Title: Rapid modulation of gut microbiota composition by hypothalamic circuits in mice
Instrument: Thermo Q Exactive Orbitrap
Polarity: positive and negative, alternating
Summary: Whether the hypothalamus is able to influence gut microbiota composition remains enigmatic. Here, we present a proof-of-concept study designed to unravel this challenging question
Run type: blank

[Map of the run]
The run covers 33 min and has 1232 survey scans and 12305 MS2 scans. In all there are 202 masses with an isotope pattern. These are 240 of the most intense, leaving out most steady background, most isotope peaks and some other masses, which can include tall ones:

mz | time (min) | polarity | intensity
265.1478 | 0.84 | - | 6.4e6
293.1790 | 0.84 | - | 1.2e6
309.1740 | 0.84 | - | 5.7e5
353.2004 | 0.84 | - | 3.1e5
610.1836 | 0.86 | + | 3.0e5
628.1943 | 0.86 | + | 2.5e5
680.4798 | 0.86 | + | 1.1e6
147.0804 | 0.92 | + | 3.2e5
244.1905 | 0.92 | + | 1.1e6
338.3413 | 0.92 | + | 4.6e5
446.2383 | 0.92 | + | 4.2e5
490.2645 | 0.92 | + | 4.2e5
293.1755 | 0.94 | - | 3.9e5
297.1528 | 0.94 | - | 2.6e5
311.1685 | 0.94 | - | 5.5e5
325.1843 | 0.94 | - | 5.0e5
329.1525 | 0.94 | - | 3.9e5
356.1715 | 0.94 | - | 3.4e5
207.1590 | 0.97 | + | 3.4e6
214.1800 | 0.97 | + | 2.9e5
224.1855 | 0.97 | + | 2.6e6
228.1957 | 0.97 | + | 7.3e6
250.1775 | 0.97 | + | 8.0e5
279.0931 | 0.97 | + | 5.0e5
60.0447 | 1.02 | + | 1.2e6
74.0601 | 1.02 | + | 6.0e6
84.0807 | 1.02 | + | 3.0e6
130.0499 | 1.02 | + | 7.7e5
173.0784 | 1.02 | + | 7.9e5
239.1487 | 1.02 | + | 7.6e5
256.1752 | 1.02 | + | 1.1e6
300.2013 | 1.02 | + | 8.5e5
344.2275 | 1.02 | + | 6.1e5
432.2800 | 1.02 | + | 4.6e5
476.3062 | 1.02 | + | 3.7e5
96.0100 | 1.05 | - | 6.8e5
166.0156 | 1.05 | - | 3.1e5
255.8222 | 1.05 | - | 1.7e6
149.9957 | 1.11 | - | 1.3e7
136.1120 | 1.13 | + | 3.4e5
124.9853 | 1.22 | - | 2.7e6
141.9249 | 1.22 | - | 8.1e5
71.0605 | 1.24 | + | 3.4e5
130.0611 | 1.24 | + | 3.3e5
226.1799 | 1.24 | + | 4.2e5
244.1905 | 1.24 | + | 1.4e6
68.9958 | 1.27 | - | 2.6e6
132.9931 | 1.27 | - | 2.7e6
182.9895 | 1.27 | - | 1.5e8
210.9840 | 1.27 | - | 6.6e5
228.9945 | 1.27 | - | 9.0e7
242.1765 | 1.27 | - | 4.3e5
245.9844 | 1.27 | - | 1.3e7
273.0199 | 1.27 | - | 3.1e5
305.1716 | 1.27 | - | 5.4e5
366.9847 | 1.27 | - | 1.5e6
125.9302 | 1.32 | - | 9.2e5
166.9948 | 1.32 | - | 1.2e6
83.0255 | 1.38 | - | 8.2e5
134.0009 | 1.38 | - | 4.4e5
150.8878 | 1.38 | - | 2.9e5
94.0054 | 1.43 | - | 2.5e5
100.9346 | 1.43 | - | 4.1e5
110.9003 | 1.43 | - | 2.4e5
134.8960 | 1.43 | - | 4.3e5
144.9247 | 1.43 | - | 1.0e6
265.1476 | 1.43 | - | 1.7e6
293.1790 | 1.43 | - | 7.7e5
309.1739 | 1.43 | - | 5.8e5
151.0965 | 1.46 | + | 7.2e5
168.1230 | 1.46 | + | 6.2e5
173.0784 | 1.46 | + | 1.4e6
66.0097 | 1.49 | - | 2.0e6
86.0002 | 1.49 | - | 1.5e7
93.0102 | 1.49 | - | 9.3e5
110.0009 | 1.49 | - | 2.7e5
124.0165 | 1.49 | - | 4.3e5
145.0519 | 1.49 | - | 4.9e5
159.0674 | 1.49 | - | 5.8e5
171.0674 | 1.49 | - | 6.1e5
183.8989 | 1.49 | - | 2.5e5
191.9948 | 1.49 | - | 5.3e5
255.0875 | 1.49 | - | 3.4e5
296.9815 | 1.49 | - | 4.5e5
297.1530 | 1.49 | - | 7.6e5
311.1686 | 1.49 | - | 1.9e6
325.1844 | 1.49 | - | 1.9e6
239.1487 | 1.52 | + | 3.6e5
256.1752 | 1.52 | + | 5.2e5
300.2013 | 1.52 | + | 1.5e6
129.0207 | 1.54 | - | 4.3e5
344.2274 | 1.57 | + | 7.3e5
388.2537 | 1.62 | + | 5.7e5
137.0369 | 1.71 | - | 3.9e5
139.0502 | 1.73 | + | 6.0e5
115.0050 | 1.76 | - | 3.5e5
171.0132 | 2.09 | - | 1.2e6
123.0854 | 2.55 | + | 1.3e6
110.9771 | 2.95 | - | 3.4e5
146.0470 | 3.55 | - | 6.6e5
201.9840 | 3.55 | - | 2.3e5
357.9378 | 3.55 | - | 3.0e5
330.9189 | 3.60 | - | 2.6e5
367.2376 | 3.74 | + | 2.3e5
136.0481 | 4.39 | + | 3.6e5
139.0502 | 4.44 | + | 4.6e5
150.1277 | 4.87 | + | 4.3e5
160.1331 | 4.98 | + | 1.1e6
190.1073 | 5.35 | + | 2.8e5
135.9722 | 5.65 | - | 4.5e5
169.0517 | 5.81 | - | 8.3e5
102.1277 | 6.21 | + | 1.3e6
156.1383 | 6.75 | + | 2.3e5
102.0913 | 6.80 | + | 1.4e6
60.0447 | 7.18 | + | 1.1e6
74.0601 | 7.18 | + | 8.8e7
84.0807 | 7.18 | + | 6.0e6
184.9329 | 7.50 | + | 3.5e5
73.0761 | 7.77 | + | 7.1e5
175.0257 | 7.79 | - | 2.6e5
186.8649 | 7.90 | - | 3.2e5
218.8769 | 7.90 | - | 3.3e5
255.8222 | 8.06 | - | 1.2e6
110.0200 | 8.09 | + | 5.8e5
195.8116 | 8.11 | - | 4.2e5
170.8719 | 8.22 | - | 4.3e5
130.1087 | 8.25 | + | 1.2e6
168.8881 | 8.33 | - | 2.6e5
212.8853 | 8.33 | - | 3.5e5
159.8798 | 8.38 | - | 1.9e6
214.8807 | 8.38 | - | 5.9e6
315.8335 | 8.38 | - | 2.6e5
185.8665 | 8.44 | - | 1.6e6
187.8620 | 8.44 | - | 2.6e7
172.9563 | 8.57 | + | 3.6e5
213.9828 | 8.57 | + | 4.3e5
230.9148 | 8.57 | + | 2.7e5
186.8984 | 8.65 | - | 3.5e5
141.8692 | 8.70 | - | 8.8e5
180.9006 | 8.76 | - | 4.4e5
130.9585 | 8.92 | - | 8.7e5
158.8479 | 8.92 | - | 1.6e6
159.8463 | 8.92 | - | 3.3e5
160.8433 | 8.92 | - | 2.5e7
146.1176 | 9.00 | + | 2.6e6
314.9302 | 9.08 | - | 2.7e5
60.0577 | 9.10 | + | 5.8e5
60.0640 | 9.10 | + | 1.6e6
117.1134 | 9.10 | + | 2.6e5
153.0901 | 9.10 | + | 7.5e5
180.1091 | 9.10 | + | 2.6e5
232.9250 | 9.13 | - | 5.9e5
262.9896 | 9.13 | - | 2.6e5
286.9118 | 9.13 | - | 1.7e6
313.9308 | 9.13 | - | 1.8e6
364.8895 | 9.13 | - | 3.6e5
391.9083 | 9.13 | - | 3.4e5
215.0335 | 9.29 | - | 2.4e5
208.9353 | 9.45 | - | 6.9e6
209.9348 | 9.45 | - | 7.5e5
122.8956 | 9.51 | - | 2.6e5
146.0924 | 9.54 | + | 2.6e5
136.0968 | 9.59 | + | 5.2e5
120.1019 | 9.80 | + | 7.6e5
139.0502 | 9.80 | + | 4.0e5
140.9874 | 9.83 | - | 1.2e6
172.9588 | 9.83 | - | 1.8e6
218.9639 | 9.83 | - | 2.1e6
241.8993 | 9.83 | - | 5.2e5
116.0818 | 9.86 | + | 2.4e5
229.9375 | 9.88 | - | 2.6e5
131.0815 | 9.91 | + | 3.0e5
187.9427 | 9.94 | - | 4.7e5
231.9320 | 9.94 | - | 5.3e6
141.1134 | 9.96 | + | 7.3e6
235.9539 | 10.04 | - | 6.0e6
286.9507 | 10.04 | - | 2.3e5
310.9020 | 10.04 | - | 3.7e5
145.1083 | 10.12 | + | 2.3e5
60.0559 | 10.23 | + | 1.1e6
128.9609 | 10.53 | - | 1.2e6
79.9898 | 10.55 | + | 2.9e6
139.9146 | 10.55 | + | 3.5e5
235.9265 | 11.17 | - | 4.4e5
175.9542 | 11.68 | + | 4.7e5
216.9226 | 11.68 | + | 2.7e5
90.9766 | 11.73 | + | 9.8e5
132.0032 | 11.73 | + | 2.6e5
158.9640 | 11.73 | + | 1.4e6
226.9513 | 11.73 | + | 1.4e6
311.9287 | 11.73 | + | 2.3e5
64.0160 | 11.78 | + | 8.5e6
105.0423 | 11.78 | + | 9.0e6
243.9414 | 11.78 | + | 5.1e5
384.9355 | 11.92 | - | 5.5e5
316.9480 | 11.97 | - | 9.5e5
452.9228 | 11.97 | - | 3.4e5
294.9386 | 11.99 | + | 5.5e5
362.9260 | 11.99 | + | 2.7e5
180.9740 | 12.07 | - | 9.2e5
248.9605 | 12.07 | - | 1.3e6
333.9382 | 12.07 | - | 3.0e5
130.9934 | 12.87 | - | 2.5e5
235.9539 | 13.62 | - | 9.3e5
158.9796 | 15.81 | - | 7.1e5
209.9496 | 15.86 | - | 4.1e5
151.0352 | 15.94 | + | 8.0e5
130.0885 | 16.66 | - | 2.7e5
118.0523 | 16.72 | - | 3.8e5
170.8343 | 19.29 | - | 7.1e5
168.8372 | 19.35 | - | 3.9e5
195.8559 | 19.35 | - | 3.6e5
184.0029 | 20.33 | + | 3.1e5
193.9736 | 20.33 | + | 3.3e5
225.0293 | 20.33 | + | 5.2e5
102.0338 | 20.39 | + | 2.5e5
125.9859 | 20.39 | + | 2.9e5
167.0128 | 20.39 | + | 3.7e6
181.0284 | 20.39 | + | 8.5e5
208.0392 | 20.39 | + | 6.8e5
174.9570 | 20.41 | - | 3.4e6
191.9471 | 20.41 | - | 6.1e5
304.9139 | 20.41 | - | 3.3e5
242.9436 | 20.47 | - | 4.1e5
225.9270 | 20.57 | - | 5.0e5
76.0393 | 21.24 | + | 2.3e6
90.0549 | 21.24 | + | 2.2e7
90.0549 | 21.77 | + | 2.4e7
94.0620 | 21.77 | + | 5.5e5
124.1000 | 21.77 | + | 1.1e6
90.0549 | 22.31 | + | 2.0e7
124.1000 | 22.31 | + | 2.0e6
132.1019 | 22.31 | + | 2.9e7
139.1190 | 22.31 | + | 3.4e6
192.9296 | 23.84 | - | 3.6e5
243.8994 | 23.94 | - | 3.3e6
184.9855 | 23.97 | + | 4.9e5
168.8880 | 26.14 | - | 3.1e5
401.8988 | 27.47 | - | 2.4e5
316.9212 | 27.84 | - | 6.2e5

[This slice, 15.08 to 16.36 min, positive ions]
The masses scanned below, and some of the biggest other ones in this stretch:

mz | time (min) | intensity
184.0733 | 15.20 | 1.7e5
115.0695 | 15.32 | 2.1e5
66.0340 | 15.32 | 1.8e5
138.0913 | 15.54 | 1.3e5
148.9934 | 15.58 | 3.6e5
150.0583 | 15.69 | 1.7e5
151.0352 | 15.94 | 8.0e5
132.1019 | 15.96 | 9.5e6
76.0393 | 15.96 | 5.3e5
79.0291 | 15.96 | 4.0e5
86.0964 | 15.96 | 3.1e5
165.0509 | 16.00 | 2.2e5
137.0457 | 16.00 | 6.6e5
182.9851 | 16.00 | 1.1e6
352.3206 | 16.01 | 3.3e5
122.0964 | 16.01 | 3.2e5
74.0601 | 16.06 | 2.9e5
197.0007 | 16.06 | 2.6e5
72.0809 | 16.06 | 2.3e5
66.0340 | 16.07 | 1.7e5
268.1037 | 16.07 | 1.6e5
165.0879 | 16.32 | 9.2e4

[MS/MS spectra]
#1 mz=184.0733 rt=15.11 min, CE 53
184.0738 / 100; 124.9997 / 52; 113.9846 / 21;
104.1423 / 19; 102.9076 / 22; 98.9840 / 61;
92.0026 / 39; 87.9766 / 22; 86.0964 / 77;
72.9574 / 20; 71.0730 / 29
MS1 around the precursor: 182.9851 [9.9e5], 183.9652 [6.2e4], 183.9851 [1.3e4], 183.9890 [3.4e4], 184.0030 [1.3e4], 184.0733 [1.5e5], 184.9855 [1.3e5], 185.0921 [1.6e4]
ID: The ion is C5H15NO4P+. Estimated probability 1.00.
Peak formulas, by exact mass: 184.0738 C5H15NO4P+ (precursor); 124.9997 C2H6O4P+ loss of C3H9N; 98.9840 H4O4P+ loss of C5H11N; 86.0964 C5H12N+ loss of H3PO4
Candidates for C5H14NO4P [M]+, with the chance of each: Phosphocholine, C[N+](C)(C)CCOP(=O)([O-])O 0.15; not listed 0.85

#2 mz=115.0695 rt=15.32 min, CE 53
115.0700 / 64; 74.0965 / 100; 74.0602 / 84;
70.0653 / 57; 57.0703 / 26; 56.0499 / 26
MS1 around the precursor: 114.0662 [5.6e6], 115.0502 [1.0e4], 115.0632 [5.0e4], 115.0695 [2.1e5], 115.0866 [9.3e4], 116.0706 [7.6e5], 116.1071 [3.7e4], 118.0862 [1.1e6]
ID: The ion is C4H8N3O+. What was isolated is the M+1 isotope of that ion.

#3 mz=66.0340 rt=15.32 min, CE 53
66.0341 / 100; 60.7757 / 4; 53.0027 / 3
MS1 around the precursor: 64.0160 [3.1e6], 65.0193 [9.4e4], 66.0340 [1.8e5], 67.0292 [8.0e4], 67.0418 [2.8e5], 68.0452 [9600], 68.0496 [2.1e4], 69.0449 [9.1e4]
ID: Best ion formula, uncertain: C4H4N+. Another ion of the same compound would help confirm this.

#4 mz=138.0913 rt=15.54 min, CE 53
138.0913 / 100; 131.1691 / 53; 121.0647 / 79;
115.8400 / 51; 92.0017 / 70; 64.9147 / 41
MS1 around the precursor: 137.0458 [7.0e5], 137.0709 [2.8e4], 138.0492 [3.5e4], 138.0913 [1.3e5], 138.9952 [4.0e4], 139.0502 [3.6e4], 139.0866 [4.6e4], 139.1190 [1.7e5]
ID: Best ion formula, uncertain: C8H12NO+. Some main peaks are unassigned, so the spectrum may be mixed.

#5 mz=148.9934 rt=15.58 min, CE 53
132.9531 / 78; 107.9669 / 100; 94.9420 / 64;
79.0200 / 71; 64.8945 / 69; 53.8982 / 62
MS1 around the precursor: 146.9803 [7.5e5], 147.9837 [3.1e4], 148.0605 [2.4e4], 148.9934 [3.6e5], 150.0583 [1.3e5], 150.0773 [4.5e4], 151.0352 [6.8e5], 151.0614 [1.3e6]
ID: Likely inorganic or metal-containing ion. Estimated probability 0.65.

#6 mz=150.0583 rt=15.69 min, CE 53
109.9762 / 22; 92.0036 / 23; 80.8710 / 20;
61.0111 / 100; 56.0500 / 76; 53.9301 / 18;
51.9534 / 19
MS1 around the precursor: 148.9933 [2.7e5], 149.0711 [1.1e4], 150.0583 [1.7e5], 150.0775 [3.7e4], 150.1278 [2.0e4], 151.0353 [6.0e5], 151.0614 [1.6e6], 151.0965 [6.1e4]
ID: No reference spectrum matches. No confident formula.

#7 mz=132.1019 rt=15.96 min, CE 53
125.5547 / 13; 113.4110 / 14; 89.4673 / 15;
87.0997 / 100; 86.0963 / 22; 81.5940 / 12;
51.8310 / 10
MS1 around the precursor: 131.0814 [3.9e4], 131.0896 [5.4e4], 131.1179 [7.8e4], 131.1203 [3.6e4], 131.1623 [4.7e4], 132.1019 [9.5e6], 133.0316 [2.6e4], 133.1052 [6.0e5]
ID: C6H14NO2+; most likely C6H13NO2 as [M+H]+. No structure assigned. Some main peaks are unassigned, so the spectrum may be mixed.

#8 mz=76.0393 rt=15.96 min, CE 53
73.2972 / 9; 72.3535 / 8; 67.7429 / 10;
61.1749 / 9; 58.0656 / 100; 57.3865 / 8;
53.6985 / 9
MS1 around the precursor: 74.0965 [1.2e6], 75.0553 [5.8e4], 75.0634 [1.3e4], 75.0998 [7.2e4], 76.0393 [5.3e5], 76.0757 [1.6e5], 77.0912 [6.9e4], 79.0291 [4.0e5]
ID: The ion is C2H6NO2+. This scan alone may not settle the call. Some main peaks are unassigned, so the spectrum may be mixed.

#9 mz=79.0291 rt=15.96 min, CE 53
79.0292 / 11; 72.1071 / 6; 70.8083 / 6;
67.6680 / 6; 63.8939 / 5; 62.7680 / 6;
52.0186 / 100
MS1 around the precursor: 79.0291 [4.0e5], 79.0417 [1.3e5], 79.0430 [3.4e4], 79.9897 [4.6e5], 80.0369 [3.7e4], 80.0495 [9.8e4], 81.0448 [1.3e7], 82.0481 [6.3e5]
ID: C4H3N2+; most likely C4H2N2 as [M+H]+. No structure assigned. This scan alone may not settle the call. Estimated probability 0.78.
Peak formulas, by exact mass: 79.0292 C4H3N2+ (precursor); 52.0186 C3H2N+ loss of HCN

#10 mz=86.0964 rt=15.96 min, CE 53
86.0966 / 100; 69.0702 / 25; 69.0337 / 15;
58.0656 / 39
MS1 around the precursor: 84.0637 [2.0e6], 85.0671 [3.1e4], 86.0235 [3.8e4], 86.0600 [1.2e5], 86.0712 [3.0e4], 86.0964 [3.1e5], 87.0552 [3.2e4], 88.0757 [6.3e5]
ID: C5H12N+; most likely C5H11N as [M+H]+. No structure assigned. Estimated probability 0.90.
Peak formulas, by exact mass: 86.0966 C5H12N+ (precursor); 69.0702 C5H9+ loss of NH3; 58.0656 C3H8N+ loss of C2H4
Candidates for C5H11N [M+H]+, with the chance of each: Piperidine, C1CCNCC1 0.10; 3-methylbutan-1-imine, CC(C)CC=N 0.10; 2-methylbutan-1-imine, CCC(C)C=N 0.04; not listed 0.76

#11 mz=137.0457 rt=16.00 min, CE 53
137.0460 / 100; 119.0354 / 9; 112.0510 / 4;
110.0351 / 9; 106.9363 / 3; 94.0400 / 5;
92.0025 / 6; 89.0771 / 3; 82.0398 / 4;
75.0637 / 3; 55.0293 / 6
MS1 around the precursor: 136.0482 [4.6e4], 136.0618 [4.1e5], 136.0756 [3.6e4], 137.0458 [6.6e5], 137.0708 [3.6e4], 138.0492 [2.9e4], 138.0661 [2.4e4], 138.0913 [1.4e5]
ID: [M+H]+ of C5H4N4O, probably Hypoxanthine, Oc1ncnc2nc[nH]c12. Estimated probability 0.75. Class: Imidazopyrimidines.
Peak formulas, by exact mass: 137.0460 C5H5N4O+ (precursor); 119.0354 C5H3N4+ loss of H2O; 110.0351 C4H4N3O+ loss of HCN; 94.0400 C4H4N3+ loss of HNCO; 82.0398 C3H4N3+ loss of C2HNO; 55.0293 C2H3N2+ loss of C3H2N2O
Candidates for C5H4N4O [M+H]+, with the chance of each: Hypoxanthine, Oc1ncnc2nc[nH]c12 0.75; Allopurinol, Oc1ncnc2n[nH]cc12 0.05; not listed 0.20

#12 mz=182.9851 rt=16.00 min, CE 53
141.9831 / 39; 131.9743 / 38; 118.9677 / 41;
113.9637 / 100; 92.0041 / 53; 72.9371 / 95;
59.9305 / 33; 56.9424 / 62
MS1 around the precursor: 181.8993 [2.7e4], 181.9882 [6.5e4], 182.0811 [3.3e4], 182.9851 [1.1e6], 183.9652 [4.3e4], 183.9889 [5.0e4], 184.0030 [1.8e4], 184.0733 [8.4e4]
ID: Likely inorganic or metal-containing ion. Estimated probability 0.80.

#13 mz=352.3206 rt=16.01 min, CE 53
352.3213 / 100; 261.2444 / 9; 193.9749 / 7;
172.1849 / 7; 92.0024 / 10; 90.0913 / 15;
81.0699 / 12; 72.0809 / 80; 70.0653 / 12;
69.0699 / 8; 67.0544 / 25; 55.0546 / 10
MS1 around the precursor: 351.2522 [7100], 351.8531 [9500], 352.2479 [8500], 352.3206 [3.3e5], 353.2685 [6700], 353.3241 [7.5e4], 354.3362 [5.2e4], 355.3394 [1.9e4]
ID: [M+H]+ of C22H41NO2; a weak lead is 2-(dimethylamino)ethyl (9Z,12Z)-octadeca-9,12-dienoate, CCCCCC=CCC=CCCCCCCCC(=O)OCCN(C)C or something close to it. Estimated probability 0.54. Class: Fatty Acyls.
Peak formulas, by exact mass: 352.3213 C22H42NO2+ (precursor); 90.0913 C4H12NO+; 81.0699 C6H9+; 72.0809 C4H10N+; 70.0653 C4H8N+; 69.0699 C5H9+; 67.0544 C5H7+; 55.0546 C4H7+

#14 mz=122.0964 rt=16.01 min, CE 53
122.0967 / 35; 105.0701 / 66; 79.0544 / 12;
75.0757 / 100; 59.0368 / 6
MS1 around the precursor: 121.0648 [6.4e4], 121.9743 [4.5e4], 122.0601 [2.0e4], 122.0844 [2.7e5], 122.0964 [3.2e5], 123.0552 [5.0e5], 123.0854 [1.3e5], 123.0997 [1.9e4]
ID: The ion is C8H12N+. The spectrum may be mixed.

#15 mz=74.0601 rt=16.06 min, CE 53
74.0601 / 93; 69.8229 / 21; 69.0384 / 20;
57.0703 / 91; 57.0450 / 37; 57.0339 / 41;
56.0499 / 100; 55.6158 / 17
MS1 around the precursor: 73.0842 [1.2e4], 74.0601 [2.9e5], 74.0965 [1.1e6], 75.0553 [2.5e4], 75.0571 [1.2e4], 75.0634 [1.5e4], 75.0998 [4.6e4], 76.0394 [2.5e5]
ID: The ion is C3H8NO+. This scan alone may not settle the call. The spectrum may be mixed.

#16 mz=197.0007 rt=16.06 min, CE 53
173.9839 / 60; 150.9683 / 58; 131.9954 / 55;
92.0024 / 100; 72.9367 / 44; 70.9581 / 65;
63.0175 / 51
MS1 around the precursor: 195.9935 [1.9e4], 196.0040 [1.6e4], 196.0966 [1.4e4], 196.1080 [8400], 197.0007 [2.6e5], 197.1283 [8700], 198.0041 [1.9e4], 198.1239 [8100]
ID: Likely inorganic or metal-containing ion. This scan alone may not settle the call. Estimated probability 0.78.

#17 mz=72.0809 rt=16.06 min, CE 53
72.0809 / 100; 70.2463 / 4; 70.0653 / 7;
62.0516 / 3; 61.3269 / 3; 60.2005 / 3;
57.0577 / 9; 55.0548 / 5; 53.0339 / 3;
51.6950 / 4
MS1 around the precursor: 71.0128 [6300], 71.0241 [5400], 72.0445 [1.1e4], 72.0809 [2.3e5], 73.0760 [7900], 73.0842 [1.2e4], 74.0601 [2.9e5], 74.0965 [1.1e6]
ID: The ion is C4H10N+. May be an in-source fragment.

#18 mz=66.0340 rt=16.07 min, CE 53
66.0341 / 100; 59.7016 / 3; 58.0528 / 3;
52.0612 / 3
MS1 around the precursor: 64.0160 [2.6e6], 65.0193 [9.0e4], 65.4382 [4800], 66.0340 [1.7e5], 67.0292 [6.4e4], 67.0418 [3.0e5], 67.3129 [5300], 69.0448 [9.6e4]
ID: Best ion formula, uncertain: C4H4N+. Another ion of the same compound would help confirm this.

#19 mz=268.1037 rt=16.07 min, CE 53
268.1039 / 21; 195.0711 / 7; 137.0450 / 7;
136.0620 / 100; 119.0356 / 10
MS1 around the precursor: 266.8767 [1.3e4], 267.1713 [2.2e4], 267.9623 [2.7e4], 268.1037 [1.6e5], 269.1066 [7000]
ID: [M+H]+ of C10H13N5O4, probably Adenosine, Nc1ncnc2c1ncn2C1OC(CO)C(O)C1O. Estimated probability 0.84. Class: Purine nucleosides.
Peak formulas, by exact mass: 268.1039 C10H14N5O4+ (precursor); 137.0450 C5H5N4O+; 136.0620 C5H6N5+ protonated adenine; 119.0356 C5H3N4+
Candidates for C10H13N5O4 [M+H]+, with the chance of each: Adenosine, Nc1ncnc2c1ncn2C1OC(CO)C(O)C1O 0.84; not listed 0.16

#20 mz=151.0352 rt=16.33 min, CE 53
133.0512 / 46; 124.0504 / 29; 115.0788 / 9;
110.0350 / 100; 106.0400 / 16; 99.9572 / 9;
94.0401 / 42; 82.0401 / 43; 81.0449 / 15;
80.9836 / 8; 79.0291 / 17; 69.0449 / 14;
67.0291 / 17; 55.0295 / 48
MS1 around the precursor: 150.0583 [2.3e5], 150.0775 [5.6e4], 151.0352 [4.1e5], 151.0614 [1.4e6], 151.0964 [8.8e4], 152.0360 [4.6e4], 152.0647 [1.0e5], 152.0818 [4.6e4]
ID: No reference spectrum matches. No confident formula. The spectrum may be mixed.

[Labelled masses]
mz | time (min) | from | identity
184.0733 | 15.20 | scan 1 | C5H15NO4P+
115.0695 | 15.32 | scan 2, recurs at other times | perhaps an isotope peak of C4H8N3O+ (perhaps background, or a peak's tail)
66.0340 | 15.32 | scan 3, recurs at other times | tentatively C4H4N+ (perhaps background, or a peak's tail)
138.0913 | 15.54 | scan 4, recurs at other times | tentatively C8H12NO+ (the spectrum may be mixed) (perhaps background, or a peak's tail)
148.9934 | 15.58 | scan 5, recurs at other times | probably an inorganic or metal-containing ion (perhaps background, or a peak's tail)
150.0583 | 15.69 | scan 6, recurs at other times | unknown (perhaps background, or a peak's tail)
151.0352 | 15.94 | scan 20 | unknown
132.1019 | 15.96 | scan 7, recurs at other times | probably C6H13NO2 [M+H]+ (the spectrum may be mixed) (perhaps background, or a peak's tail)
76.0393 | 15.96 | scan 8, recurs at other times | probably C2H6NO2+ (the spectrum may be mixed) (perhaps background, or a peak's tail)
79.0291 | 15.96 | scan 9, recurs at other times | probably C4H2N2 [M+H]+ (perhaps background, or a peak's tail)
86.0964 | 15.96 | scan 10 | probably C5H11N [M+H]+
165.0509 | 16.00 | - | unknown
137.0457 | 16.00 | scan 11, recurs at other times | likely Hypoxanthine, C5H4N4O [M+H]+ (perhaps background, or a peak's tail)
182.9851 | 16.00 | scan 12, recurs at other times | probably an inorganic or metal-containing ion (perhaps background, or a peak's tail)
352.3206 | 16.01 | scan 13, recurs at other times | tentatively 2-(dimethylamino)ethyl (9Z,12Z)-octadeca-9,12-dienoate or an isomer, C22H41NO2 [M+H]+ (perhaps background, or a peak's tail)
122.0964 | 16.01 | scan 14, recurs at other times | probably C8H12N+ (the spectrum may be mixed) (perhaps background, or a peak's tail)
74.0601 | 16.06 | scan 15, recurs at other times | probably C3H8NO+ (the spectrum may be mixed) (perhaps background, or a peak's tail)
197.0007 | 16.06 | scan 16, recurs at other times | probably an inorganic or metal-containing ion (perhaps background, or a peak's tail)
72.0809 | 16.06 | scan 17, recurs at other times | probably C4H10N+ (perhaps background, or a peak's tail)
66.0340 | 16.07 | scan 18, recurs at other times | tentatively C4H4N+ (perhaps background, or a peak's tail)
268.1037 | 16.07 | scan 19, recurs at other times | likely Adenosine, C10H13N5O4 [M+H]+ (perhaps background, or a peak's tail)
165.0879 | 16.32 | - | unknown